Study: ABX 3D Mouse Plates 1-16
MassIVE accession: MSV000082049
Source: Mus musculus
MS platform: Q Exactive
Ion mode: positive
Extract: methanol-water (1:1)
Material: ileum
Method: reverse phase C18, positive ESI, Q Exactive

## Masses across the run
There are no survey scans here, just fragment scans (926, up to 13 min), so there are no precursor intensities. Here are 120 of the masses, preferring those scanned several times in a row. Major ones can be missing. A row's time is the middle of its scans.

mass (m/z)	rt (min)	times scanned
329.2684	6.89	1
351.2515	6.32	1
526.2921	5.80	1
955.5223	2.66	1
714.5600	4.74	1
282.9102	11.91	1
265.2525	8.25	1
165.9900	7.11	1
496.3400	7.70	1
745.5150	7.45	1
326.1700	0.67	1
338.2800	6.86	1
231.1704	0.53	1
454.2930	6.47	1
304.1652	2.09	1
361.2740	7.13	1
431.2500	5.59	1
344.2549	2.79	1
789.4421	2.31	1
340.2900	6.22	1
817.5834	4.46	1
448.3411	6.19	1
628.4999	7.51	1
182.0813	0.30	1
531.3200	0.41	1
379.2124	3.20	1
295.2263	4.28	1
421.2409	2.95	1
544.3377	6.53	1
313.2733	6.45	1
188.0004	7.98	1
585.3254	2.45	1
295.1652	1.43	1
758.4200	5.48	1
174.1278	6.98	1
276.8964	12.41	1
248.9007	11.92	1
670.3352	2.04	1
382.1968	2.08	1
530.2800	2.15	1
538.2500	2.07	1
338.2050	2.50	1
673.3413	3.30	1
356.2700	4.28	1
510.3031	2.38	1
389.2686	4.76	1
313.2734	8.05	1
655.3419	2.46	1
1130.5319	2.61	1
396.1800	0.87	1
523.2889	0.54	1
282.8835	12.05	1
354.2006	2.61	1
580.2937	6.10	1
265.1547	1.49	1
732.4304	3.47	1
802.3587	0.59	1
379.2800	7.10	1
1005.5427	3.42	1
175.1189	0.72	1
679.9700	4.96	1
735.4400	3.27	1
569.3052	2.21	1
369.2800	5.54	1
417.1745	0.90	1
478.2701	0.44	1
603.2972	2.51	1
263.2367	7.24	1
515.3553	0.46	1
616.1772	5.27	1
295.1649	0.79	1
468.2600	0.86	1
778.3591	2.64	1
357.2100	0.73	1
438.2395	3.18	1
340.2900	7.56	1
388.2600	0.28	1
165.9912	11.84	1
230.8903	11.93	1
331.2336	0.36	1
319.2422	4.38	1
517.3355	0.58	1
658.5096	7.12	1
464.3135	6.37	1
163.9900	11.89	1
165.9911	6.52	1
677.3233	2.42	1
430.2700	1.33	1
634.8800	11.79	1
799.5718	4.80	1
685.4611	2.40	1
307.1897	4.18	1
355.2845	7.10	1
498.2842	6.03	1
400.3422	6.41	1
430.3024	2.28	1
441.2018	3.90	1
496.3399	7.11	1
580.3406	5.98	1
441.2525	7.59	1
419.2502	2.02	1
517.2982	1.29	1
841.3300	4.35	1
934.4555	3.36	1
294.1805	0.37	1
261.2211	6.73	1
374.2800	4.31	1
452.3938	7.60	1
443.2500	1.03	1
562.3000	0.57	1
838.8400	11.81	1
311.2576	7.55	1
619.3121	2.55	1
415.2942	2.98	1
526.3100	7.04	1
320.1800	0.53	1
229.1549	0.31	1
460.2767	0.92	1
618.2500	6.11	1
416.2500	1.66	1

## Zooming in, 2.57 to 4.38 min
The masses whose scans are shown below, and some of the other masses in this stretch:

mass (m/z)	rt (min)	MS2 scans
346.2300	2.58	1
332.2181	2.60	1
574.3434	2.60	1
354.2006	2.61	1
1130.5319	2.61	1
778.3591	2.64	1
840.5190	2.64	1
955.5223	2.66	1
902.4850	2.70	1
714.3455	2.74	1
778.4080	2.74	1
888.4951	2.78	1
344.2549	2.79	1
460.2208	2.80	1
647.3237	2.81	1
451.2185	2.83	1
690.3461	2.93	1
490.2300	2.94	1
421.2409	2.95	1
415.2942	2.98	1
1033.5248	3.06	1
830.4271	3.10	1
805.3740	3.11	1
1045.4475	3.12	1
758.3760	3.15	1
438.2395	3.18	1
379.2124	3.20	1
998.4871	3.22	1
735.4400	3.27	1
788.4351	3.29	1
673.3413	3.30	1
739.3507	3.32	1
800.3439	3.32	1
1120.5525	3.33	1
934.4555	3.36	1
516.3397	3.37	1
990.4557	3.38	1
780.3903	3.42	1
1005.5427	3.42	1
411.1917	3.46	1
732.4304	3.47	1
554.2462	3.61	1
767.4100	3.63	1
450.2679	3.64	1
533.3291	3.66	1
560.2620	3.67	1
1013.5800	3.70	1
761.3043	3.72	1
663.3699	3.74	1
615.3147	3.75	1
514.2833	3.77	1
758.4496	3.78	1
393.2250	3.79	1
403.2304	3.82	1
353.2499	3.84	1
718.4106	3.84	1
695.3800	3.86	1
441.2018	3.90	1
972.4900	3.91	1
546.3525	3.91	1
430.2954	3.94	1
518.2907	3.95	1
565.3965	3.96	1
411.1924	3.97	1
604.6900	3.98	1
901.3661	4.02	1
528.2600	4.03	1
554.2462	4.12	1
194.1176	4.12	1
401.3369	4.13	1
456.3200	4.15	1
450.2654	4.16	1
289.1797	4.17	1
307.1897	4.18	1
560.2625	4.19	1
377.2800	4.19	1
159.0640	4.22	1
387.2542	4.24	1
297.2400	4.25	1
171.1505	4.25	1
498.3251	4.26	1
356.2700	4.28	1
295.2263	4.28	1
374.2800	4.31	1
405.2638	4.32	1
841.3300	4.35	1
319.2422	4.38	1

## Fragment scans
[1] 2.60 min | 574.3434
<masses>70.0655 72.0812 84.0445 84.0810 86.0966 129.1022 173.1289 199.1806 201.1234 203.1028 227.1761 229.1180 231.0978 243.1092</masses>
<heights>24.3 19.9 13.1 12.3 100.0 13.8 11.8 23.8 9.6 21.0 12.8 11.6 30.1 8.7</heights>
Assigned product ions: 231.0978 C9H15N2O5+, 86.0966 C5H12N+. Ion C26H48N5O9+, likely [M+H]+ of C26H47N5O9; structure open. Likely class: Carboxylic acids and derivatives.

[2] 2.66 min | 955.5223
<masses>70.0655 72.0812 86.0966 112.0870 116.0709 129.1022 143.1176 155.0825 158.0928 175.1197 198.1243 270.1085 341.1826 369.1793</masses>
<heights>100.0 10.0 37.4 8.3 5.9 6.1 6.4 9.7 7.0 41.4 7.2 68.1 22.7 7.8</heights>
Fragments with one fitting formula: 158.0928 C6H12N3O2+, 112.0870 C5H10N3+, 86.0966 C5H12N+, 72.0812 C4H10N+, 70.0655 C4H8N+. Possible markers: 86.0966 (leucine or isoleucine immonium), 70.0655 (proline immonium). No formula scored well. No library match.

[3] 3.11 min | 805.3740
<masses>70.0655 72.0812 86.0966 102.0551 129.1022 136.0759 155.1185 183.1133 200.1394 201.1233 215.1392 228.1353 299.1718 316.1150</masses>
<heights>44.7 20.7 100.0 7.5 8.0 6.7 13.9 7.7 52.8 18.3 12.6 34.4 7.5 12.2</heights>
Fragments with one fitting formula: 155.1185 C8H15N2O+, 102.0551 C4H8NO2+, 86.0966 C5H12N+, 72.0812 C4H10N+, 70.0655 C4H8N+. Possible markers: 86.0966 (leucine or isoleucine immonium), 70.0655 (proline immonium). No formula scored well. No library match.

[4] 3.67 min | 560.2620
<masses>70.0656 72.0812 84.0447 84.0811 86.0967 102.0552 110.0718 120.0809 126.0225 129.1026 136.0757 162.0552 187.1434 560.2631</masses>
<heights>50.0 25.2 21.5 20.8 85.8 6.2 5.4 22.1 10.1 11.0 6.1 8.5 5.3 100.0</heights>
Fragments with one fitting formula: 120.0809 C8H10N+, 86.0967 C5H12N+, 84.0447 C4H6NO+, 72.0812 C4H10N+, 70.0656 C4H8N+. Possible markers: 120.0809 (phenylalanine immonium), 86.0967 (leucine or isoleucine immonium), 84.0447 (glutamate or glutamine fragment). No formula scored well. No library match.

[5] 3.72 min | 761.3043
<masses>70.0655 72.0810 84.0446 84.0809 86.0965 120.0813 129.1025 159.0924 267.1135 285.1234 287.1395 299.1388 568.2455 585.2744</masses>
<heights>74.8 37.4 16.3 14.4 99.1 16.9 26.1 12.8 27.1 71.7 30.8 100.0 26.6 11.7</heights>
Neutral losses: C6H8O6 to 585.2744. [M+H]+ of C39H44N4O12; a weak lead is C=CC1=C(C)C(=CC2=NC(Cc3[nH]c(C=C4NC(=O)C(C)=C4C=C)c(C)c3CCC(=O)OC3OC(C(=O)O)C(O)C(O)C3O)C(CCC(=O)O)=C2C)NC1=O or something close to it.
Ranked candidates for C39H44N4O12 [M+H]+:
  C=CC1=C(C)C(=CC2=NC(Cc3[nH]c(C=C4NC(=O)C(C)=C4C=C)c(C)c3CCC(=O)OC3OC(C(=O)O)C(O)C(O)C3O)C(CCC(=O)O)=C2C)NC1=O (0.24)
  Bilirubin glucuronide, C=CC1=C(C)C(=Cc2[nH]c(Cc3[nH]c(C=C4NC(=O)C(C)=C4C=C)c(C)c3CCC(=O)O)c(CCC(=O)OC3OC(C(=O)O)C(O)C(O)C3O)c2C)NC1=O (0.21)
  C=CC1=C(C)C(=Cc2[nH]c(Cc3[nH]c(C=C4NC(=O)C(C)=C4C=C)c(C)c3CCC(=O)OC3C(O)C(O)OC(C(=O)O)C3O)c(CCC(=O)O)c2C)NC1=O (0.04)
  C=CC1=C(C)C(=Cc2[nH]c(Cc3[nH]c(C=C4NC(=O)C(C)=C4C=C)c(C)c3CCC(=O)O)c(CCC(=O)OC3C(O)C(O)OC(C(=O)O)C3O)c2C)NC1=O (0.04)
  other (0.47)

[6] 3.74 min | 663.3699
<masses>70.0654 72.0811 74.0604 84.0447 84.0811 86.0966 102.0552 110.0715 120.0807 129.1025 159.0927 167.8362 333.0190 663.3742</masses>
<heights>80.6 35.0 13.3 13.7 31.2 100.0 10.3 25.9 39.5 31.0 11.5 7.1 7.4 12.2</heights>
Tentative composition C30H52N6NaO9+. This ion alone may not settle the call.

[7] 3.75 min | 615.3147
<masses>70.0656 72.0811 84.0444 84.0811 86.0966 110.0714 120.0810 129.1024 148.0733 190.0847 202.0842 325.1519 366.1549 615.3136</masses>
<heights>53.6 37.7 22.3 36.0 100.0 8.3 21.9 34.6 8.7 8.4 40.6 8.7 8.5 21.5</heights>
Fragment formulas: 202.0842 C10H13NNaO2+, 86.0966 C5H12N+, 72.0811 C4H10N+, 70.0656 C4H8N+. Tentatively Urobilinogen, CCC1=C(C)C(Cc2[nH]c(Cc3[nH]c(CC4NC(=O)C(C)=C4CC)c(C)c3CCC(=O)O)c(CCC(=O)O)c2C)NC1=O (C33H44N4O6, [M+Na]+). Likely class: Tetrapyrroles and derivatives.
Ranked candidates for C33H44N4O6 [M+Na]+:
  Urobilinogen, CCC1=C(C)C(Cc2[nH]c(Cc3[nH]c(CC4NC(=O)C(C)=C4CC)c(C)c3CCC(=O)O)c(CCC(=O)O)c2C)NC1=O (0.55)
  CCC1=C(C)C(Cc2[nH]c(Cc3[nH]c(CC4NC(=O)C(CC)=C4C)c(C)c3CCC(=O)O)c(CCC(=O)O)c2C)NC1=O (0.09)
  other (0.36)

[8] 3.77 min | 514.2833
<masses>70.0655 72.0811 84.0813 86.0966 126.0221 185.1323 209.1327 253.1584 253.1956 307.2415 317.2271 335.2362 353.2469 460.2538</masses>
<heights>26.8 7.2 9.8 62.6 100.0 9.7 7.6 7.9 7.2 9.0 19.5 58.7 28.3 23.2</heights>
Assigned ions: 335.2362 C24H31O+, 126.0221 C2H8NO3S+, 86.0966 C5H12N+. Ion C26H44NO7S+, likely [M+H]+ of C26H43NO7S; structure open. Likely class: Steroids and steroid derivatives.
Ranked candidates for C26H43NO7S [M+H]+:
  7-oxo-taurodeoxycholate, CC(CCC(=O)NCCS(=O)(=O)O)C1CCC2C3C(=O)CC4CC(O)CCC4(C)C3CC(O)C12C (0.20)
  CC(CCC(=O)NCCS(=O)(=O)O)C1CCC2C3C(=O)C(O)C4CC(O)CCC4(C)C3CCC12C (in silico) (0.04)
  other (0.76)

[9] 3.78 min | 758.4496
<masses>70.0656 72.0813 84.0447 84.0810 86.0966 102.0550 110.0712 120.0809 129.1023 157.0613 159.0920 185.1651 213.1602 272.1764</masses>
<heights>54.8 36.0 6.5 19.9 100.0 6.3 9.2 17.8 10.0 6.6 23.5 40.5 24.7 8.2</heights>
Fragments with one fitting formula: 159.0920 C10H11N2+, 86.0966 C5H12N+, 84.0810 C5H10N+, 72.0813 C4H10N+, 70.0656 C4H8N+. Possible markers: 159.0920 (tryptophan immonium), 86.0966 (leucine or isoleucine immonium), 84.0810 (lysine or pipecolate immonium). No formula scored well. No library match.

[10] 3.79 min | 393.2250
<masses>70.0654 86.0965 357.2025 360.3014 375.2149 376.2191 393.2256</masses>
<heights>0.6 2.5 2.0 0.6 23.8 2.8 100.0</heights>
Neutral losses: H2O to 375.2149. Fragments with one fitting formula: 86.0965 C5H12N+. No formula scored well. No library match.

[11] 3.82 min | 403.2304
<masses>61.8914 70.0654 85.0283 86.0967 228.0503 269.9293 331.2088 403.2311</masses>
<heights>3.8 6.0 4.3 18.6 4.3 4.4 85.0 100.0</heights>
Fragments with one fitting formula: 86.0967 C5H12N+, 85.0283 C4H5O2+, 70.0654 C4H8N+. Possible markers: 86.0967 (leucine or isoleucine immonium). No formula scored well. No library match.

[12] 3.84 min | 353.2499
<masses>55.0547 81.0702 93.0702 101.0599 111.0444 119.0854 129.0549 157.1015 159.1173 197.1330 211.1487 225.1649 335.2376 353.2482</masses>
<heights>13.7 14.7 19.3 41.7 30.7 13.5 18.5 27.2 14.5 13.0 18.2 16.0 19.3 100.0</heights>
Assigned ions: 157.1015 C12H13+, 111.0444 C6H7O2+, 101.0599 C5H9O2+, 93.0702 C7H9+. Tentative composition C24H33O2+.

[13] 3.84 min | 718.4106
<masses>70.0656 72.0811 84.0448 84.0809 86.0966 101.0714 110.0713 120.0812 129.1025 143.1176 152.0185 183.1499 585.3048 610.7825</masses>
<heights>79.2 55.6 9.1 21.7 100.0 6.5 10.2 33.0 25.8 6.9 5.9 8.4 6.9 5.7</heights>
Tentative composition C35H56N7O9+. This ion alone may not settle the call.

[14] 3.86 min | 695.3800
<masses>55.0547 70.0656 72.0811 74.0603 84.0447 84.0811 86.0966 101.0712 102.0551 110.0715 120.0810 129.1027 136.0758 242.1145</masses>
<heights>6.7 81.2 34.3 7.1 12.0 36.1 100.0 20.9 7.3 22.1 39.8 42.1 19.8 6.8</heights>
Fragments with one fitting formula: 120.0810 C8H10N+, 86.0966 C5H12N+, 84.0811 C5H10N+, 72.0811 C4H10N+, 70.0656 C4H8N+. Possible markers: 120.0810 (phenylalanine immonium), 86.0966 (leucine or isoleucine immonium), 84.0811 (lysine or pipecolate immonium). No formula scored well. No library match.

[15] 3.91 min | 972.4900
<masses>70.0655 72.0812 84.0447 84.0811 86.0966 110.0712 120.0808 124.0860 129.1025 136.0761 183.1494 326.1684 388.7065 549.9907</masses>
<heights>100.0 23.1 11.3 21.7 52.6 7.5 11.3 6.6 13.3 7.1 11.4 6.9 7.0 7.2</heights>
Ion C50H67N8O12+, likely [M+H]+ of C50H66N8O12; structure open. What was isolated is the M+1 isotope of that ion.

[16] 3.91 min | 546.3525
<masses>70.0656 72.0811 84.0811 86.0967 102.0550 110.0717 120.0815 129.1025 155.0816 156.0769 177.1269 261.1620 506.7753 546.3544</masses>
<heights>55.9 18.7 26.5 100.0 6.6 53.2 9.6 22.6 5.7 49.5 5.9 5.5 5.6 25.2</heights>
Peaks explained: 110.0717 C5H8N3+, 86.0967 C5H12N+, 70.0656 C4H8N+. Tentatively His-CA, CC(CCC(=O)NC(Cc1cnc[nH]1)C(=O)O)C1CCC2C3C(O)CC4CC(O)CCC4(C)C3CC(O)C12C (C30H47N3O6, [M+H]+). Likely class: Steroids and steroid derivatives.
Ranked candidates for C30H47N3O6 [M+H]+:
  His-CA, CC(CCC(=O)NC(Cc1cnc[nH]1)C(=O)O)C1CCC2C3C(O)CC4CC(O)CCC4(C)C3CC(O)C12C (0.50)
  His-bMCA, CC(CCC(=O)NC(Cc1cnc[nH]1)C(=O)O)C1CCC2C3C(O)C(O)C4CC(O)CCC4(C)C3CCC12C (in silico) (0.05)
  other (0.45)

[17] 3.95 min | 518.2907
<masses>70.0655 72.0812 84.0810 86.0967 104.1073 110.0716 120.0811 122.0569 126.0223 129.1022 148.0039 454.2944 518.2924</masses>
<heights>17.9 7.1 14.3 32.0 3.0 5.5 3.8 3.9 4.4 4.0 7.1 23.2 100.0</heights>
Fragment formulas: 454.2944 C26H41NNaO4+, 86.0967 C5H12N+, 84.0810 C5H10N+, 70.0655 C4H8N+. Tentative composition C27H45NNaO5S+.
Ranked candidates for C27H45NO5S [M+Na]+:
  CC(CCC(=O)NCCS(=O)(=O)O)C1CCC2C3CCC4CC(C=O)CCC4(C)C3CCC12C (in silico) (0.17)
  other (0.83)

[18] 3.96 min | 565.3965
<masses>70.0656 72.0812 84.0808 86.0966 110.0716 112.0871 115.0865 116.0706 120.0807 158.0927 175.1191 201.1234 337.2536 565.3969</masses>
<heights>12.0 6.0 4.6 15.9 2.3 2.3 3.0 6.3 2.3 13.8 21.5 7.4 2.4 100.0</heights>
Fragments: 201.1234 C9H17N2O3+, 175.1191 C6H15N4O2+, 158.0927 C6H12N3O2+, 116.0706 C5H10NO2+, 86.0966 C5H12N+, 70.0656 C4H8N+. [M+H]+ of C30H52N4O6; a weak lead is Arg-CA, CC(CCC(=O)NC(CCCNC(=N)N)C(=O)O)C1CCC2C3C(O)CC4CC(O)CCC4(C)C3CC(O)C12C or something close to it. Likely class: Steroids and steroid derivatives.

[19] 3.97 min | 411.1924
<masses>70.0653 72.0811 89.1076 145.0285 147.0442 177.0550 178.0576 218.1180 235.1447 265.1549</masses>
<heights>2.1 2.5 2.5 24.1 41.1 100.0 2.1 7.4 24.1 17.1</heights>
Assigned ions: 265.1549 C14H21N2O3+, 235.1447 C13H19N2O2+, 218.1180 C13H16NO2+, 177.0550 C10H9O3+, 147.0442 C9H7O2+, 145.0285 C9H5O2+. Likely COc1cc(C=CC(=O)NCCCCNC(=O)C=Cc2ccc(O)cc2)ccc1O (C23H26N2O5, [M+H]+). Likely class: Cinnamic acids and derivatives.
Ranked candidates for C23H26N2O5 [M+H]+:
  COc1cc(C=CC(=O)NCCCCNC(=O)C=Cc2ccc(O)cc2)ccc1O (0.72)
  Coumaroyl feruloylputrescine, COc1cc(C=CC(=O)N(CCCCN)C(=O)C=Cc2ccc(O)cc2)ccc1O (0.04)
  other (0.24)

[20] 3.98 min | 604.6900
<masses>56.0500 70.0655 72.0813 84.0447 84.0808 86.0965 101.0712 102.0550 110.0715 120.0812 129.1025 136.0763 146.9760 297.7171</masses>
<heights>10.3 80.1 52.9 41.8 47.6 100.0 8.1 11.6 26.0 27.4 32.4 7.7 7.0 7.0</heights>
Fragments with one fitting formula: 86.0965 C5H12N+, 84.0808 C5H10N+, 84.0447 C4H6NO+, 72.0813 C4H10N+, 70.0655 C4H8N+. Possible markers: 86.0965 (leucine or isoleucine immonium), 84.0808 (lysine or pipecolate immonium), 84.0447 (glutamate or glutamine fragment). No formula scored well. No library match.

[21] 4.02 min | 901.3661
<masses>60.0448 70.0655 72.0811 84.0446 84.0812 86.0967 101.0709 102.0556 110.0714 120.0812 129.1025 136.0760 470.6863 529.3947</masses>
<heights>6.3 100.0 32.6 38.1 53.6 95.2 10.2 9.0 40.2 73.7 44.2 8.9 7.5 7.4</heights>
Fragments with one fitting formula: 120.0812 C8H10N+, 110.0714 C5H8N3+, 86.0967 C5H12N+, 84.0812 C5H10N+, 70.0655 C4H8N+. Possible markers: 120.0812 (phenylalanine immonium), 110.0714 (histidine immonium), 86.0967 (leucine or isoleucine immonium). No formula scored well. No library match.

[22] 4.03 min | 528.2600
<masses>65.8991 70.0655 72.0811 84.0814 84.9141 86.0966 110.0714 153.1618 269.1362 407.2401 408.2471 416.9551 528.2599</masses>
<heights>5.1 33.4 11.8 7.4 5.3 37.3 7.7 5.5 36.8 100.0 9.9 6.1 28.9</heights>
Fragments with one fitting formula: 110.0714 C5H8N3+, 86.0966 C5H12N+, 84.0814 C5H10N+, 72.0811 C4H10N+, 70.0655 C4H8N+. Possible markers: 86.0966 (leucine or isoleucine immonium), 70.0655 (proline immonium). No formula scored well. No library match.

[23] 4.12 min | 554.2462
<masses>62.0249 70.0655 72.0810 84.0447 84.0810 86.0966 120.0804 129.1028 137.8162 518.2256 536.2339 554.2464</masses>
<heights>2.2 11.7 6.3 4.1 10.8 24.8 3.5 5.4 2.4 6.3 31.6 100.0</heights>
Neutral losses: 2 H2O to 518.2256. Formula candidates: C23H40NO14+, score 0.81. If right, neutral C23H39NO14, [M+H]+. If C23H40NO14+: fragment formulas: 536.2339 C23H38NO13+, 518.2256 C23H36NO12+, 86.0966 C5H12N+, 84.0810 C5H10N+, 72.0810 C4H10N+, 70.0655 C4H8N+. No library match.

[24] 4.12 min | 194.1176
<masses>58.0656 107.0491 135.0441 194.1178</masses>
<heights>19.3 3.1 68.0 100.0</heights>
Neutral losses: C3H9N to 135.0441. Peaks explained: 135.0441 C8H7O2+, 107.0491 C7H7O+, 58.0656 C3H8N+. Tentatively (4-carboxyphenyl)methyl-trimethylazanium, C[N+](C)(C)Cc1ccc(C(=O)O)cc1 (C11H16NO2, [M]+).
Ranked candidates for C11H16NO2 [M]+:
  (4-carboxyphenyl)methyl-trimethylazanium, C[N+](C)(C)Cc1ccc(C(=O)O)cc1 (0.58)
  (3-carboxyphenyl)methyl-trimethylazanium, C[N+](C)(C)Cc1cccc(C(=O)O)c1 (0.06)
  other (0.36)

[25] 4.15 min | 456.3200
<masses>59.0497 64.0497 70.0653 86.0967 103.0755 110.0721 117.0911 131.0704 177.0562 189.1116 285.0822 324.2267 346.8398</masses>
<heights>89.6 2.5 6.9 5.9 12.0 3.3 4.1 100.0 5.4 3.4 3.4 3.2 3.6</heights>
Fragments with one fitting formula: 131.0704 C6H11O3+, 103.0755 C5H11O2+, 86.0967 C5H12N+, 70.0653 C4H8N+, 59.0497 C3H7O+. No formula scored well. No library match.

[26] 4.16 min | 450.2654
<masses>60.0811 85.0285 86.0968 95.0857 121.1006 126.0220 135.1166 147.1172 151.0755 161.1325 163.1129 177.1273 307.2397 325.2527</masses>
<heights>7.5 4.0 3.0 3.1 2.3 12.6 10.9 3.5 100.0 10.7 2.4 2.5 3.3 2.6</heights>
Tentatively CC(CC(=O)NCCS(=O)(=O)O)C1CCC2C3C(O)CC4CC(O)CCC4(C)C3CCC12C (C25H43NO6S, [M+H-2H2O]+). A better scan would help confirm this.
Ranked candidates for C25H43NO6S [M+H-2H2O]+:
  CC(CC(=O)NCCS(=O)(=O)O)C1CCC2C3C(O)CC4CC(O)CCC4(C)C3CCC12C (0.57)
  CC(CC(=O)NCCS(=O)(=O)O)C1CCC2C1C(C)CC1C2C(O)CC2CC(O)CCC21C (0.03)
  other (0.40)

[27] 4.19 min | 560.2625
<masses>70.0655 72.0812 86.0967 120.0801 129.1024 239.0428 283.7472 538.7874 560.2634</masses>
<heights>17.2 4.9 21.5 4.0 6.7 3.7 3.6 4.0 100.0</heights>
Fragments with one fitting formula: 86.0967 C5H12N+, 72.0812 C4H10N+, 70.0655 C4H8N+. Possible markers: 86.0967 (leucine or isoleucine immonium), 70.0655 (proline immonium). No formula scored well. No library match.

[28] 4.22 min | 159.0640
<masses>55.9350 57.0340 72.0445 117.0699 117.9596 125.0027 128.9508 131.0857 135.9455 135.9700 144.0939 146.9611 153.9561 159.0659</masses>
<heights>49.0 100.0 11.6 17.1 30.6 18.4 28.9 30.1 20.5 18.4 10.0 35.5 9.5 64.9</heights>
Fragments with one fitting formula: 57.0340 C3H5O+. No formula scored well. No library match.

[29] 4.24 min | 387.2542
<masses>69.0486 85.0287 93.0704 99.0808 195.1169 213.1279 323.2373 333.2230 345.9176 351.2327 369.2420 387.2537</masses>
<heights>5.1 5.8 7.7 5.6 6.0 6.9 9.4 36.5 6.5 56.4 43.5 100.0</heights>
Neutral losses: 2 H2O to 351.2327, 3 H2O to 333.2230. Peaks explained: 369.2420 C24H33O3+, 351.2327 C24H31O2+. Ion C24H35O4+, likely [M+H]+ of C24H34O4; structure open. Likely class: Steroids and steroid derivatives.
Ranked candidates for C24H34O4 [M+H]+:
  12alpha-hydroxy-3-oxochola-4,6-dien-24-oate, CC(CCC(=O)O)C1CCC2C3C=CC4=CC(=O)CCC4(C)C3CC(O)C12C (0.11)
  other (0.89)

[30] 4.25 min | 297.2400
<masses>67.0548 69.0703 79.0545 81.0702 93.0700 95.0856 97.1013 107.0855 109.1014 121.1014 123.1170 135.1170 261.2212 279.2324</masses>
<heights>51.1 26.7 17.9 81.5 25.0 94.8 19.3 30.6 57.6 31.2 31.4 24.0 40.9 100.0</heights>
Fragments with one fitting formula: 95.0856 C7H11+, 93.0700 C7H9+, 81.0702 C6H9+, 69.0703 C5H9+, 67.0548 C5H7+. No formula scored well. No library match.

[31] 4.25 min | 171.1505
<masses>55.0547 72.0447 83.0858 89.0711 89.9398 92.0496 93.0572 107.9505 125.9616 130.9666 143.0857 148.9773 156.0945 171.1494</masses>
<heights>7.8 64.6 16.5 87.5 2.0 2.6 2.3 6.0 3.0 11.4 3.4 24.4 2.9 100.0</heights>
Fragments with one fitting formula: 89.0711 C3H9N2O+, 83.0858 C6H11+, 72.0447 C3H6NO+, 55.0547 C4H7+. No formula scored well. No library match.

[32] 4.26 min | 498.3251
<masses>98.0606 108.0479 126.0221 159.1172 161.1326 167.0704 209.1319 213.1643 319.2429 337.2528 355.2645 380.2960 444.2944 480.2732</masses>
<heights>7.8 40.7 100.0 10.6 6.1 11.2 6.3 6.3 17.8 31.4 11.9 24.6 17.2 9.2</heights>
Neutral losses: 3 H2O to 444.2944. Assigned ions: 444.2944 C27H42NO2S+, 380.2960 C26H38NO+, 337.2528 C24H33O+, 319.2429 C24H31+, 126.0221 C2H8NO3S+, 108.0479 C3H10NOS+. Tentatively CC(CCC(=O)NCCS(C)=O)C1CCC2C3C(O)CC4CC(O)CCC4(C)C3CC(O)C12C (C27H47NO5S, [M+H]+). Likely class: Steroids and steroid derivatives.
Ranked candidates for C27H47NO5S [M+H]+:
  CC(CCC(=O)NCCS(C)=O)C1CCC2C3C(O)CC4CC(O)CCC4(C)C3CC(O)C12C (0.55)
  other (0.45)

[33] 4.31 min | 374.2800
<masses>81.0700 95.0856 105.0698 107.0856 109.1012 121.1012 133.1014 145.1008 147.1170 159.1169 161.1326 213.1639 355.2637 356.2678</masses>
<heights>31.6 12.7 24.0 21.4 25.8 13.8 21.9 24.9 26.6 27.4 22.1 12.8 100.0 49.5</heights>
Fragments with one fitting formula: 159.1169 C12H15+, 147.1170 C11H15+, 145.1008 C11H13+, 109.1012 C8H13+, 81.0700 C6H9+. No formula scored well. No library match.

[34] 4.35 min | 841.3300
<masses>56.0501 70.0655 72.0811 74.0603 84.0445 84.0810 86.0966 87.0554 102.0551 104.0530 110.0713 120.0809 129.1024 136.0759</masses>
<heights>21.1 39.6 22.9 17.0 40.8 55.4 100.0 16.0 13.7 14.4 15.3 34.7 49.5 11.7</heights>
Fragments with one fitting formula: 120.0809 C8H10N+, 86.0966 C5H12N+, 84.0810 C5H10N+, 84.0445 C4H6NO+, 70.0655 C4H8N+. Possible markers: 120.0809 (phenylalanine immonium), 86.0966 (leucine or isoleucine immonium), 84.0810 (lysine or pipecolate immonium). No formula scored well. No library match.

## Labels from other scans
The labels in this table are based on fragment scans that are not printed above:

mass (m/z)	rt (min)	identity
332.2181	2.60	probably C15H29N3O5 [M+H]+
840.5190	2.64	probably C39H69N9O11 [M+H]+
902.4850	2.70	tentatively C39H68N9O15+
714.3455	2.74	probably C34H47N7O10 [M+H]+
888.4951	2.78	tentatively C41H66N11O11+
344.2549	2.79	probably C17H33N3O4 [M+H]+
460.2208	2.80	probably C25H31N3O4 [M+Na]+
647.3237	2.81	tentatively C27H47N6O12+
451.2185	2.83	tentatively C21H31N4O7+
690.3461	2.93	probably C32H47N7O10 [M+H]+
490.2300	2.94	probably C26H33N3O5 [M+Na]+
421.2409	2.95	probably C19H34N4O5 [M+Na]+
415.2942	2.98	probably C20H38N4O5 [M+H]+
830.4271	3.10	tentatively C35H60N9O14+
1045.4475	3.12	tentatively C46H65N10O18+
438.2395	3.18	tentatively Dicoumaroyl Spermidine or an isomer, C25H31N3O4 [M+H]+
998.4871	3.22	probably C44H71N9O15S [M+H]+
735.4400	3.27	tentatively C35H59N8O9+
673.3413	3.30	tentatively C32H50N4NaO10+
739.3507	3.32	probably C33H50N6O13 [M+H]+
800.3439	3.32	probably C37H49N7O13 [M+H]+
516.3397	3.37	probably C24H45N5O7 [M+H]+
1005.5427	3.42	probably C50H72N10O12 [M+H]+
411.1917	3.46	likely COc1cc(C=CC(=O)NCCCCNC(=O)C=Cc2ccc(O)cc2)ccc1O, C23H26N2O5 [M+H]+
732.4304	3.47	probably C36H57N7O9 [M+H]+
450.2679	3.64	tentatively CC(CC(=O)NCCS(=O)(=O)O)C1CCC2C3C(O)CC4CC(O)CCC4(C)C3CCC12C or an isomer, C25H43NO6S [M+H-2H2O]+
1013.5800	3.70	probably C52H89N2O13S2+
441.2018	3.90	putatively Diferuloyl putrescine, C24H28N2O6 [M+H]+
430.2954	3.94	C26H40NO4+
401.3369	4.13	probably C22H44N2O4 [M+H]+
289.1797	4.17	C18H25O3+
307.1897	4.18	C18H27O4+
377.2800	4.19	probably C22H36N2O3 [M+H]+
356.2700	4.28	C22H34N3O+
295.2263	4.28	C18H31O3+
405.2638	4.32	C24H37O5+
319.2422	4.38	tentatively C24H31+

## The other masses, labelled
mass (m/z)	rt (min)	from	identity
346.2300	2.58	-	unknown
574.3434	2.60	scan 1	probably C26H47N5O9 [M+H]+
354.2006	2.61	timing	probably [M+Na]+ of the molecule that gives 332.2181 (C15H29N3O5)
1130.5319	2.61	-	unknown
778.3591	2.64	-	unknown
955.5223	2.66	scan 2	unknown
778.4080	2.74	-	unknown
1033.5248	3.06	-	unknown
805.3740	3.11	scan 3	unknown
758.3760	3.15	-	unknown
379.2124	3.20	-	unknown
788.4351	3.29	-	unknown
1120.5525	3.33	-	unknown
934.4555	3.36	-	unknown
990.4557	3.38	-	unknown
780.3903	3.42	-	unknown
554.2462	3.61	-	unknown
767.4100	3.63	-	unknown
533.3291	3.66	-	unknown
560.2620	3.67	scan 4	unknown
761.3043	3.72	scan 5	tentatively C=CC1=C(C)C(=CC2=NC(Cc3[nH]c(C=C4NC(=O)C(C)=C4C=C)c(C)c3CCC(=O)OC3OC(C(=O)O)C(O)C(O)C3O)C(CCC(=O)O)=C2C)NC1=O or an isomer, C39H44N4O12 [M+H]+
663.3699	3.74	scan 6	tentatively C30H52N6NaO9+
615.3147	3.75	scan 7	tentatively Urobilinogen, C33H44N4O6 [M+Na]+
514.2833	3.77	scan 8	probably C26H43NO7S [M+H]+
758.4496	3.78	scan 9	unknown
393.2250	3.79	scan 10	unknown
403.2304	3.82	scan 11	unknown
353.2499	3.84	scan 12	tentatively C24H33O2+
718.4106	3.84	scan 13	tentatively C35H56N7O9+
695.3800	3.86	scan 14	unknown
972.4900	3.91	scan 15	perhaps an isotope peak of C50H67N8O12+
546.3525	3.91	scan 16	tentatively His-CA, C30H47N3O6 [M+H]+
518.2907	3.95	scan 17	tentatively C27H45NNaO5S+
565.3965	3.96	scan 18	tentatively Arg-CA or an isomer, C30H52N4O6 [M+H]+
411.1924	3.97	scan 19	likely COc1cc(C=CC(=O)NCCCCNC(=O)C=Cc2ccc(O)cc2)ccc1O, C23H26N2O5 [M+H]+
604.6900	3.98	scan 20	unknown
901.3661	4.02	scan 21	unknown
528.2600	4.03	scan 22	unknown
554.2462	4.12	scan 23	unknown
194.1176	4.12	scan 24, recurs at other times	tentatively (4-carboxyphenyl)methyl-trimethylazanium, C11H16NO2 [M]+, usually a lab contaminant (perhaps background, or a peak's tail)
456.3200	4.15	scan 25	unknown
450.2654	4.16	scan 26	tentatively CC(CC(=O)NCCS(=O)(=O)O)C1CCC2C3C(O)CC4CC(O)CCC4(C)C3CCC12C, C25H43NO6S [M+H-2H2O]+
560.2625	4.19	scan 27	unknown
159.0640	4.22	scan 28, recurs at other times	unknown (perhaps background, or a peak's tail)
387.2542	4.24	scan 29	probably C24H34O4 [M+H]+
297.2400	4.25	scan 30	unknown
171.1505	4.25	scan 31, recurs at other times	unknown (perhaps background, or a peak's tail)
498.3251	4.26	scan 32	tentatively CC(CCC(=O)NCCS(C)=O)C1CCC2C3C(O)CC4CC(O)CCC4(C)C3CC(O)C12C, C27H47NO5S [M+H]+
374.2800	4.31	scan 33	unknown
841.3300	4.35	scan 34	unknown

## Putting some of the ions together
- At 2.60 min, 2 masses probably come from one molecule, C15H29N3O5: 332.2181 [M+H]+ and 354.2006 [M+Na]+.